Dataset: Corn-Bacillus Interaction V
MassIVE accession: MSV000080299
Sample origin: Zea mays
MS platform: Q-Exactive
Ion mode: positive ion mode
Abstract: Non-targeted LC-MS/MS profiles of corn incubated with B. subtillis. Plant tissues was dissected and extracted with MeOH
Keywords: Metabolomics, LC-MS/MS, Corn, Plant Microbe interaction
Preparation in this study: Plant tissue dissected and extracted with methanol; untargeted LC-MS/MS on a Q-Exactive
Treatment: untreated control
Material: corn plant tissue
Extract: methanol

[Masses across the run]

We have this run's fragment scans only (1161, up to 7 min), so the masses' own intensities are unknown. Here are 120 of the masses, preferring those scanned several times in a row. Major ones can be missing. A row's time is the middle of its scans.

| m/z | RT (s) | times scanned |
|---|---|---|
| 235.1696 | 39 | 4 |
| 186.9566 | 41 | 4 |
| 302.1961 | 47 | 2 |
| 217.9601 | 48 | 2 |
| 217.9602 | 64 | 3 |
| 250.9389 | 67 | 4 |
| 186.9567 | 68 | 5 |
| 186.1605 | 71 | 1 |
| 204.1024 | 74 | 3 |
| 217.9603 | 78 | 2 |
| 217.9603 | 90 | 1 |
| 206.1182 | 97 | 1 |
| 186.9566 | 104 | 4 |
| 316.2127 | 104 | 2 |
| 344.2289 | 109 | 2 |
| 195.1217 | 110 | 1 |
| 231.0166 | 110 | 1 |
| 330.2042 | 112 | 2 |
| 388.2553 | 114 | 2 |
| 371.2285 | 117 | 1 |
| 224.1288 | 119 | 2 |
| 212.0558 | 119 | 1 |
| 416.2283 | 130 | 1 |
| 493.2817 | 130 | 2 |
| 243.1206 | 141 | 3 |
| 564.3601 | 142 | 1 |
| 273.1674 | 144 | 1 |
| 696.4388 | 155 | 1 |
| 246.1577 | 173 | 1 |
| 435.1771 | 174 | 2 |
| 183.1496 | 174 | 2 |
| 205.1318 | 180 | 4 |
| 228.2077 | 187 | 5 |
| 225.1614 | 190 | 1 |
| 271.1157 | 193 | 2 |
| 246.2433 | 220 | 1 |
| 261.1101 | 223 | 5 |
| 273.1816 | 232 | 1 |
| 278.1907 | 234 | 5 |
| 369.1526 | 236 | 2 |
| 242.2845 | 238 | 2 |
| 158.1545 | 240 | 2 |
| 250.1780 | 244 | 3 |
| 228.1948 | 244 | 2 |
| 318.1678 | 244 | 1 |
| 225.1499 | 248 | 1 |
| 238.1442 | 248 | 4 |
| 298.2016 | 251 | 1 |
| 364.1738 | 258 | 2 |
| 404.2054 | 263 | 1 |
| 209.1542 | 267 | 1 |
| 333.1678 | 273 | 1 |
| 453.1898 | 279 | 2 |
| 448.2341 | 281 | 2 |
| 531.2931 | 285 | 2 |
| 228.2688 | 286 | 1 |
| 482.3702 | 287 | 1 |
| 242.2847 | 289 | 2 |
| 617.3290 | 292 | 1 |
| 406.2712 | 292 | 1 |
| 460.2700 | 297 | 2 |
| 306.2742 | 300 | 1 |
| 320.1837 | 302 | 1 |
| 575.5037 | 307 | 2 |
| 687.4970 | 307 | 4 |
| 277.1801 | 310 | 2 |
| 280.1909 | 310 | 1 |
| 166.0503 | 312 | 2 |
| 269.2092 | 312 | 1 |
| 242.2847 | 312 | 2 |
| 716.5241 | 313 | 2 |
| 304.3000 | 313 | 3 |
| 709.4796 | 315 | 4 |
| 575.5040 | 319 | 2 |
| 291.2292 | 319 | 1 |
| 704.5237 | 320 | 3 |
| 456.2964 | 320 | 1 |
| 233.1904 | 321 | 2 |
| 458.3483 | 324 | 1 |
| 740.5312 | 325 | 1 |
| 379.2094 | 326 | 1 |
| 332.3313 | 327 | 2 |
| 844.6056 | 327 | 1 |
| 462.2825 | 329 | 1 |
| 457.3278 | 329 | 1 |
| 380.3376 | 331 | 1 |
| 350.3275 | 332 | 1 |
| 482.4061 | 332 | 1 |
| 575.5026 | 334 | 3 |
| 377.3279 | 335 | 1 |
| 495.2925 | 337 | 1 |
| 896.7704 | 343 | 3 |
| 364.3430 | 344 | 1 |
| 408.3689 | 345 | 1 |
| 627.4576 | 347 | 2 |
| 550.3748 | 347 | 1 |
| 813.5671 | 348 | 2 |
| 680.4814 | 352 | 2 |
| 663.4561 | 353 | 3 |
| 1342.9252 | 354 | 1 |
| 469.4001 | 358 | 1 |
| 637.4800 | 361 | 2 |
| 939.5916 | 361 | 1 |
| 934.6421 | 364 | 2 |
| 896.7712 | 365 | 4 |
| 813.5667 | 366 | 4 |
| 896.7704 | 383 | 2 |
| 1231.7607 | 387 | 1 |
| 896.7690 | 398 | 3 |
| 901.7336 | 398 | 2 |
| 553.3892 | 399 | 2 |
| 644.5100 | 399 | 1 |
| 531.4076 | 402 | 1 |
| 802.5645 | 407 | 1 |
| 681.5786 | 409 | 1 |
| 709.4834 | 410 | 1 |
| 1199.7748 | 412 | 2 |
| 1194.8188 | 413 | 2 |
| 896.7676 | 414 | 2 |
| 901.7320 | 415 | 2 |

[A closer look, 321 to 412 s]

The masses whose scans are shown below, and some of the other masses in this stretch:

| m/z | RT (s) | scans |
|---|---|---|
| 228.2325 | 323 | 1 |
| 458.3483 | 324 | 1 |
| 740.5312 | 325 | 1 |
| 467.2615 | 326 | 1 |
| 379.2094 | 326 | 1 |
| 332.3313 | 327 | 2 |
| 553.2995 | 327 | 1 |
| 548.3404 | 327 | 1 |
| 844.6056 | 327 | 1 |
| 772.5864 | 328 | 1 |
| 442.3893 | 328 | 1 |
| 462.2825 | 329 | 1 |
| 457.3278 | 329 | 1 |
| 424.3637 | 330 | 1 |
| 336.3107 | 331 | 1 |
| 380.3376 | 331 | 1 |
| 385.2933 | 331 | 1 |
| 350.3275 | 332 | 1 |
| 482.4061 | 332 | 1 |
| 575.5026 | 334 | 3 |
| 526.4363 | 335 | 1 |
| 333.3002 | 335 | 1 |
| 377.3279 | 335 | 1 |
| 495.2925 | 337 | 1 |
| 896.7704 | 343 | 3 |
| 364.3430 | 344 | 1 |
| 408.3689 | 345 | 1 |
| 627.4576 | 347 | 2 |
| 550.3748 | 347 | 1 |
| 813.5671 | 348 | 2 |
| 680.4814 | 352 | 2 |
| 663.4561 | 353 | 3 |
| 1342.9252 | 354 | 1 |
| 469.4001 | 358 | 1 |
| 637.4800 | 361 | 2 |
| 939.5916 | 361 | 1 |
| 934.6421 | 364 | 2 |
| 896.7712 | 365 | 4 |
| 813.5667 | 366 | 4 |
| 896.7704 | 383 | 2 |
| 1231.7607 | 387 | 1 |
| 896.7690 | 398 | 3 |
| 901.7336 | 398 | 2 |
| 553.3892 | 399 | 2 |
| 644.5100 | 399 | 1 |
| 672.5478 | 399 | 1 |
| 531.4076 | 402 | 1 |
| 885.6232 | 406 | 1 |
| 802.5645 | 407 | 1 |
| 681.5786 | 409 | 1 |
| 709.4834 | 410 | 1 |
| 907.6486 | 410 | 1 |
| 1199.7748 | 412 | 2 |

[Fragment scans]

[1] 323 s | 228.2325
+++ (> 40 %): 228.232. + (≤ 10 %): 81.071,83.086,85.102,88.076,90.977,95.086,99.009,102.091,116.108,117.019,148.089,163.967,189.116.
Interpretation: C14H30NO+; most likely C14H29NO as [M+H]+. No structure assigned. Confidence 0.96. Likely class: Fatty Acyls.
Candidates for C14H29NO [M+H]+, with the chance of each: Tetradecanamide, CCCCCCCCCCCCCC(N)=O, p=27%; NN-Dimethyllauramide, CCCCCCCCCCCC(=O)N(C)C, p=8%; something else, p=65%
Peak assignments: 81.071: C6H9+; 83.086: C6H11+; 85.102: C6H13+; 88.076: C4H10NO+; 95.086: C7H11+; 102.091: C5H12NO+; 228.232: C14H30NO+ (precursor)

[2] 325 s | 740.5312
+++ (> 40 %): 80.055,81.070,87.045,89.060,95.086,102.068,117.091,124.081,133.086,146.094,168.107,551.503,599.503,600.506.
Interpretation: No annotation.

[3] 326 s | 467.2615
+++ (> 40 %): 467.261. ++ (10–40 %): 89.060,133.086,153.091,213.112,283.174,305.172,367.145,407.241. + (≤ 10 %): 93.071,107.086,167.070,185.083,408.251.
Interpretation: Ion formula probably C23H40NaO8+. This spectrum alone may not be enough to confirm it. Confidence 0.51.
Peak assignments: 89.060: C4H9O2+; 93.071: C7H9+; 107.086: C8H11+; 133.086: C6H13O3+; 153.091: C9H13O2+; 167.070: C9H11O3+; 213.112: C11H17O4+; 283.174: C12H27O7+; 305.172: C16H26NaO4+; 407.241: C21H36NaO6+ (C2H4O2 lost); 408.251: C23H36O6+•; 467.261: C23H40NaO8+ (precursor)

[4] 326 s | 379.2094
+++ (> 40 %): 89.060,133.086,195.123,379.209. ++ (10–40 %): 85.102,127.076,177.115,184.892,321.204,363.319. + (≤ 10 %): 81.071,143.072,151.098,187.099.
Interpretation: No confident match or formula.

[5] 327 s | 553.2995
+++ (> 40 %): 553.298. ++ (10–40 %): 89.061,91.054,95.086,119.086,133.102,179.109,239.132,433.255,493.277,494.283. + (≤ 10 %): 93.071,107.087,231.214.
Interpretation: Precursor loses C2H4O2 to 493.277.

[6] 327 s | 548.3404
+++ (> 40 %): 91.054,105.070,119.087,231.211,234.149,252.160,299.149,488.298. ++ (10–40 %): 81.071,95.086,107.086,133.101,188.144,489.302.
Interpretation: Ion formula probably C27H50NO10+. A better scan would help confirm this. Confidence 0.52.
Peak assignments: 81.071: C6H9+; 91.054: C7H7+; 95.086: C7H11+; 105.070: C8H9+; 107.086: C8H11+; 133.101: C10H13+; 188.144: C13H18N+; 231.211: C17H27+; 234.149: C14H20NO2+; 252.160: C14H22NO3+; 299.149: C15H23O6+; 488.298: C25H44O9+•

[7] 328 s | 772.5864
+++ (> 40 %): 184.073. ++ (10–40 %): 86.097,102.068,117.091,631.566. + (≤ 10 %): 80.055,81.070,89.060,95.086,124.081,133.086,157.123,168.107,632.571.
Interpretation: Ion formula C43H83NO8P+; adduct and structure open. Confidence 0.94. Likely class: Glycerophospholipids. A better scan would help confirm this.
Peak assignments: 81.070: C6H9+; 86.097: C5H12N+; 95.086: C7H11+; 117.091: C6H13O2+; 157.123: C9H17O2+; 184.073: C5H15NO4P+; 631.566: C41H75O4+

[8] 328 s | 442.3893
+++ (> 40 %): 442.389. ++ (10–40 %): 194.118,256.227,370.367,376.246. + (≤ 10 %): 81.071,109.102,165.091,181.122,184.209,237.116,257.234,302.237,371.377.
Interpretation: No confident match or formula.

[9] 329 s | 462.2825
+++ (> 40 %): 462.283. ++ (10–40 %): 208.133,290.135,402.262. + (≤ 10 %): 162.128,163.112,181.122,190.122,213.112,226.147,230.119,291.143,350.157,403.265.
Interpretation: C24H41NNaO6+; most likely C24H41NO6 as [M+Na]+. No structure assigned. A better scan would help confirm this. Confidence 0.75.
Peak assignments: 162.128: C11H16N+; 163.112: C11H15O+; 181.122: C11H17O2+; 190.122: C12H16NO+; 208.133: C12H18NO2+; 213.112: C11H17O4+; 230.119: C14H16NO2+; 290.135: C14H21NNaO4+; 291.143: C14H22NNaO4+•; 350.157: C16H25NNaO6+; 402.262: C22H37NNaO4+ (C2H4O2 lost); 462.283: C24H41NNaO6+ (precursor)

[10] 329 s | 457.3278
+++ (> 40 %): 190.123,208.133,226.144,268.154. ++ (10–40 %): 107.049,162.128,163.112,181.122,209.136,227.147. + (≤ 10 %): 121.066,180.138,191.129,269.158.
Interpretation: Elutes with scan 9, and the two masses fit one molecule, C24H41NO6, as [M+Na]+ there and [M+NH4]+ here. So this ion is probably C24H45N2O6+.
Peak assignments: 107.049: C7H7O+; 162.128: C11H16N+; 163.112: C11H15O+; 180.138: C11H18NO+; 181.122: C11H17O2+; 190.123: C12H16NO+; 208.133: C12H18NO2+; 226.144: C12H20NO3+; 268.154: C14H22NO4+

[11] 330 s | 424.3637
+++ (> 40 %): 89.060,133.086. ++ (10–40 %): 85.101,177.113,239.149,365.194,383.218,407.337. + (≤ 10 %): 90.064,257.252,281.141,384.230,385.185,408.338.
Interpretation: Likely Laureth-5, CCCCCCCCCCCCOCCOCCOCCOCCOCCO or a close isomer (C22H46O6, [M+NH4]+). Confidence 0.79. Likely class: Organooxygen compounds.
Peak assignments: 85.101: C6H13+; 239.149: C10H23O6+; 407.337: C22H47O6+ (NH3 lost)

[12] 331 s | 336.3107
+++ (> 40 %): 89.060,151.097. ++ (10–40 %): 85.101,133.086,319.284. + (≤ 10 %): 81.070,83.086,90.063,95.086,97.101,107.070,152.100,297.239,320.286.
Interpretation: Likely Triethylene Glycol Monododecyl Ether, CCCCCCCCCCCCOCCOCCOCCO or a close isomer (C18H38O4, [M+NH4]+). Confidence 0.71.
Peak assignments: 81.070: C6H9+; 83.086: C6H11+; 85.101: C6H13+; 95.086: C7H11+; 97.101: C7H13+; 107.070: C4H11O3+; 151.097: C6H15O4+; 319.284: C18H39O4+ (NH3 lost)

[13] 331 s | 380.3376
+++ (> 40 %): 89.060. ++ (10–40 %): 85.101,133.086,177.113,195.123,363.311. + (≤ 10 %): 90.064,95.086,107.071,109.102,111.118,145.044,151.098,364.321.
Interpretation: Likely 3,6,9,12-Tetraoxatetracosan-1-ol, CCCCCCCCCCCCOCCOCCOCCOCCO or a close isomer (C20H42O5, [M+NH4]+). Confidence 0.82. Likely class: Organooxygen compounds.
Peak assignments: 85.101: C6H13+; 107.071: C4H11O3+; 195.123: C8H19O5+; 363.311: C20H43O5+ (NH3 lost)

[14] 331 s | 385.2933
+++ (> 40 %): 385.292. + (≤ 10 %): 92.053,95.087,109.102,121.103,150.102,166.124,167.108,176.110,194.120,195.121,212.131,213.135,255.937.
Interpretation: Elutes with scan 13, and together they fit one molecule, C20H42O5, as [M+NH4]+ there and [M+Na]+ here. The ion is then C20H42NaO5+.

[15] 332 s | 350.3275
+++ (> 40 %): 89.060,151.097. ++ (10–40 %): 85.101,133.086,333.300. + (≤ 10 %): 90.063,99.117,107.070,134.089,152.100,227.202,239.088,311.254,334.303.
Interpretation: Tentatively 2-[2-(2-tridecoxyethoxy)ethoxy]ethanol, CCCCCCCCCCCCCOCCOCCOCCO or a related isomer (C19H40O4, [M+NH4]+). Confidence 0.56. Likely class: Organooxygen compounds.
Peak assignments: 85.101: C6H13+; 107.070: C4H11O3+; 151.097: C6H15O4+; 333.300: C19H41O4+ (NH3 lost)

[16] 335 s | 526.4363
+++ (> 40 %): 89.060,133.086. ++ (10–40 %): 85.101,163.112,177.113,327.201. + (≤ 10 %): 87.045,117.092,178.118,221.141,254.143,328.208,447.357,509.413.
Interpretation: C27H60NO8+; most likely C27H56O8 as [M+NH4]+. No structure assigned. Confidence 0.94.
Candidates for C27H56O8 [M+NH4]+, with the chance of each: CCCCCCCCCCCCCOCCOCCOCCOCCOCCOCCOCCO, p=19%; CCCCCCCCCCCC(C)OCCOCCOCCOCCOCCOCCOCCO (in silico), p=10%; something else, p=71%
Peak assignments: 85.101: C6H13+; 87.045: C4H7O2+; 117.092: C6H13O2+; 163.112: C11H15O+; 327.201: C14H31O8+

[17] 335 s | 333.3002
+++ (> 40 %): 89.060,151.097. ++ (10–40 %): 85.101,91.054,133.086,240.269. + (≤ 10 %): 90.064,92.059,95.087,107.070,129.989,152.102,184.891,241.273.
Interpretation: Elutes with scan 15, and the two masses fit one molecule, C19H40O4, as [M+NH4]+ there and [M+H]+ here. Tentatively 2-[2-(2-tridecoxyethoxy)ethoxy]ethanol, CCCCCCCCCCCCCOCCOCCOCCO or a related isomer (C19H40O4, [M+H]+). Confidence 0.62. Likely class: Organooxygen compounds.
Peak assignments: 85.101: C6H13+; 91.054: C7H7+; 107.070: C4H11O3+; 151.097: C6H15O4+

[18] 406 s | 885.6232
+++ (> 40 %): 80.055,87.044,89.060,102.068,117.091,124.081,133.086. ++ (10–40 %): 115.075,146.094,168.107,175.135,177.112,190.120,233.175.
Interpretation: Not annotated.

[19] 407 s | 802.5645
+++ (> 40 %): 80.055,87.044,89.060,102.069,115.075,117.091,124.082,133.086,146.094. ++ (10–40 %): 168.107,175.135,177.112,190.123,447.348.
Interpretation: Unknown.

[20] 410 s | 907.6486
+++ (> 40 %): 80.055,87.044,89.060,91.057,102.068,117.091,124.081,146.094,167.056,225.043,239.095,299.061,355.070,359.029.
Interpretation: Not annotated.

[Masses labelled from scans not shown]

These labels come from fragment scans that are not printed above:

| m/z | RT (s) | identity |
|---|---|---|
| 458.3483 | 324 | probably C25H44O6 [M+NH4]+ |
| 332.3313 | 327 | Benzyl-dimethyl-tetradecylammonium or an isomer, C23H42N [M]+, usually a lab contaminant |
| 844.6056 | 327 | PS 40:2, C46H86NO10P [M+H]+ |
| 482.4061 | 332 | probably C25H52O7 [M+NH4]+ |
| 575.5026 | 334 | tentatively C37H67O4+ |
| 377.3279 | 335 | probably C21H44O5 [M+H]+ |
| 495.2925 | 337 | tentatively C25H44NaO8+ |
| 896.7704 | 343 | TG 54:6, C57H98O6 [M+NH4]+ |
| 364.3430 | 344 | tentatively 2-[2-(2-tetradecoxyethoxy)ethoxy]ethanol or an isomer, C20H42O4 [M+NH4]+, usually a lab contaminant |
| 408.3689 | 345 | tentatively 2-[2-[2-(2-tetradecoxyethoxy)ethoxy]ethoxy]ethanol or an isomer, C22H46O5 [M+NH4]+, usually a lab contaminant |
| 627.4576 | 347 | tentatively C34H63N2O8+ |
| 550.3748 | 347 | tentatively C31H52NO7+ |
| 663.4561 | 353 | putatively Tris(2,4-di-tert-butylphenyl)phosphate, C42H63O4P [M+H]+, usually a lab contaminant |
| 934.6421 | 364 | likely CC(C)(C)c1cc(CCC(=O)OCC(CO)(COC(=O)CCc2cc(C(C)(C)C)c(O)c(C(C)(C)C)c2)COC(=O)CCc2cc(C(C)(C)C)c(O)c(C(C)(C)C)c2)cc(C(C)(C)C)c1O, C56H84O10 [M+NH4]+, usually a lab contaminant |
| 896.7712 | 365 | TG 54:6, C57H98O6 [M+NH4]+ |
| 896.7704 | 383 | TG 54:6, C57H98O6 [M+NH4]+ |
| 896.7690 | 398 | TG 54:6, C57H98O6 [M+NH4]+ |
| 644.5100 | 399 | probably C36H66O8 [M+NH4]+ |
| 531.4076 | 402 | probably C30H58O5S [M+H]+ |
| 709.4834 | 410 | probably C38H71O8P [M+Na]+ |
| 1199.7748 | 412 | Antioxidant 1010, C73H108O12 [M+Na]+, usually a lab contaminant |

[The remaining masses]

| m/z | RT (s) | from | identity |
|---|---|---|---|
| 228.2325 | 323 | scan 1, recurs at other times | probably C14H29NO [M+H]+ (perhaps background, or a peak's tail) |
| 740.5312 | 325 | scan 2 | unknown |
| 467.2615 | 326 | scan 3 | tentatively C23H40NaO8+ |
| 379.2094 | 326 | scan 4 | unknown |
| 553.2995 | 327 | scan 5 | unknown |
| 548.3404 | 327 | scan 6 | tentatively C27H50NO10+ |
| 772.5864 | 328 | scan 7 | probably C43H83NO8P+ |
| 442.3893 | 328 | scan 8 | unknown |
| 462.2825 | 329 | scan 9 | probably C24H41NO6 [M+Na]+ |
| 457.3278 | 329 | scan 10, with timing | probably [M+NH4]+ of the molecule that gives 462.2825 (C24H41NO6) |
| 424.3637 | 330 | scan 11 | likely Laureth-5 or an isomer, C22H46O6 [M+NH4]+, usually a lab contaminant |
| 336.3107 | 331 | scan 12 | likely Triethylene Glycol Monododecyl Ether or an isomer, C18H38O4 [M+NH4]+, usually a lab contaminant |
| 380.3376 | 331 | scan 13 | likely 3,6,9,12-Tetraoxatetracosan-1-ol or an isomer, C20H42O5 [M+NH4]+, usually a lab contaminant |
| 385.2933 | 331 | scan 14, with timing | probably [M+Na]+ of the molecule that gives 380.3376 (likely 3,6,9,12-Tetraoxatetracosan-1-ol or an isomer), usually a lab contaminant |
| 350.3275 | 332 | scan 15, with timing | probably [M+NH4]+ of the molecule that gives 333.3002 (tentatively 2-[2-(2-tridecoxyethoxy)ethoxy]ethanol or an isomer), usually a lab contaminant |
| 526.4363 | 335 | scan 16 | probably C27H56O8 [M+NH4]+ |
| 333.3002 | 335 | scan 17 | tentatively 2-[2-(2-tridecoxyethoxy)ethoxy]ethanol or an isomer, C19H40O4 [M+H]+, usually a lab contaminant |
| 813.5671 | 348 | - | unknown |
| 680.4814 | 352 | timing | probably [M+NH4]+ of the molecule that gives 663.4561 (putatively Tris(2,4-di-tert-butylphenyl)phosphate), usually a lab contaminant |
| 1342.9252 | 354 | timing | probably [2M+NH4]+ of the molecule that gives 663.4561 (putatively Tris(2,4-di-tert-butylphenyl)phosphate), usually a lab contaminant |
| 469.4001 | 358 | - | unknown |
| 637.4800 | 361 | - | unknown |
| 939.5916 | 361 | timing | probably [M+Na]+ of the molecule that gives 934.6421 (C56H84O10), usually a lab contaminant |
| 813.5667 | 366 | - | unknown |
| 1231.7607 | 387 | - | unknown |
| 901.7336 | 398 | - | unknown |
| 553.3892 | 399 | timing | probably [M+Na]+ of the molecule that gives 531.4076 (C30H58O5S) |
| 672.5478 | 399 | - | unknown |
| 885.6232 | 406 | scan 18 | unknown |
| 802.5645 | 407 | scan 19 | unknown |
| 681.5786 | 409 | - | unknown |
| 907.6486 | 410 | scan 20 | unknown |

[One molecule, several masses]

- At 329 s, 2 masses probably come from one molecule, C24H41NO6: 462.2825 [M+Na]+ and 457.3278 [M+NH4]+.
- At 331 s, 2 masses probably come from one molecule, likely 3,6,9,12-Tetraoxatetracosan-1-ol or an isomer (C20H42O5), usually a lab contaminant: 380.3376 [M+NH4]+ and 385.2933 [M+Na]+.
- At 335 s, 2 masses probably come from one molecule, tentatively 2-[2-(2-tridecoxyethoxy)ethoxy]ethanol or an isomer (C19H40O4), usually a lab contaminant: 333.3002 [M+H]+ and 350.3275 [M+NH4]+.
- At 353 s, 3 masses probably come from one molecule, putatively Tris(2,4-di-tert-butylphenyl)phosphate (C42H63O4P), usually a lab contaminant: 663.4561 [M+H]+, 680.4814 [M+NH4]+ and 1342.9252 [2M+NH4]+.
- At 364 s, 2 masses probably come from one molecule, likely CC(C)(C)c1cc(CCC(=O)OCC(CO)(COC(=O)CCc2cc(C(C)(C)C)c(O)c(C(C)(C)C)c2)COC(=O)CCc2cc(C(C)(C)C)c(O)c(C(C)(C)C)c2)cc(C(C)(C)C)c1O (C56H84O10), usually a lab contaminant: 934.6421 [M+NH4]+ and 939.5916 [M+Na]+.
- At 402 s, 2 masses probably come from one molecule, C30H58O5S: 531.4076 [M+H]+ and 553.3892 [M+Na]+.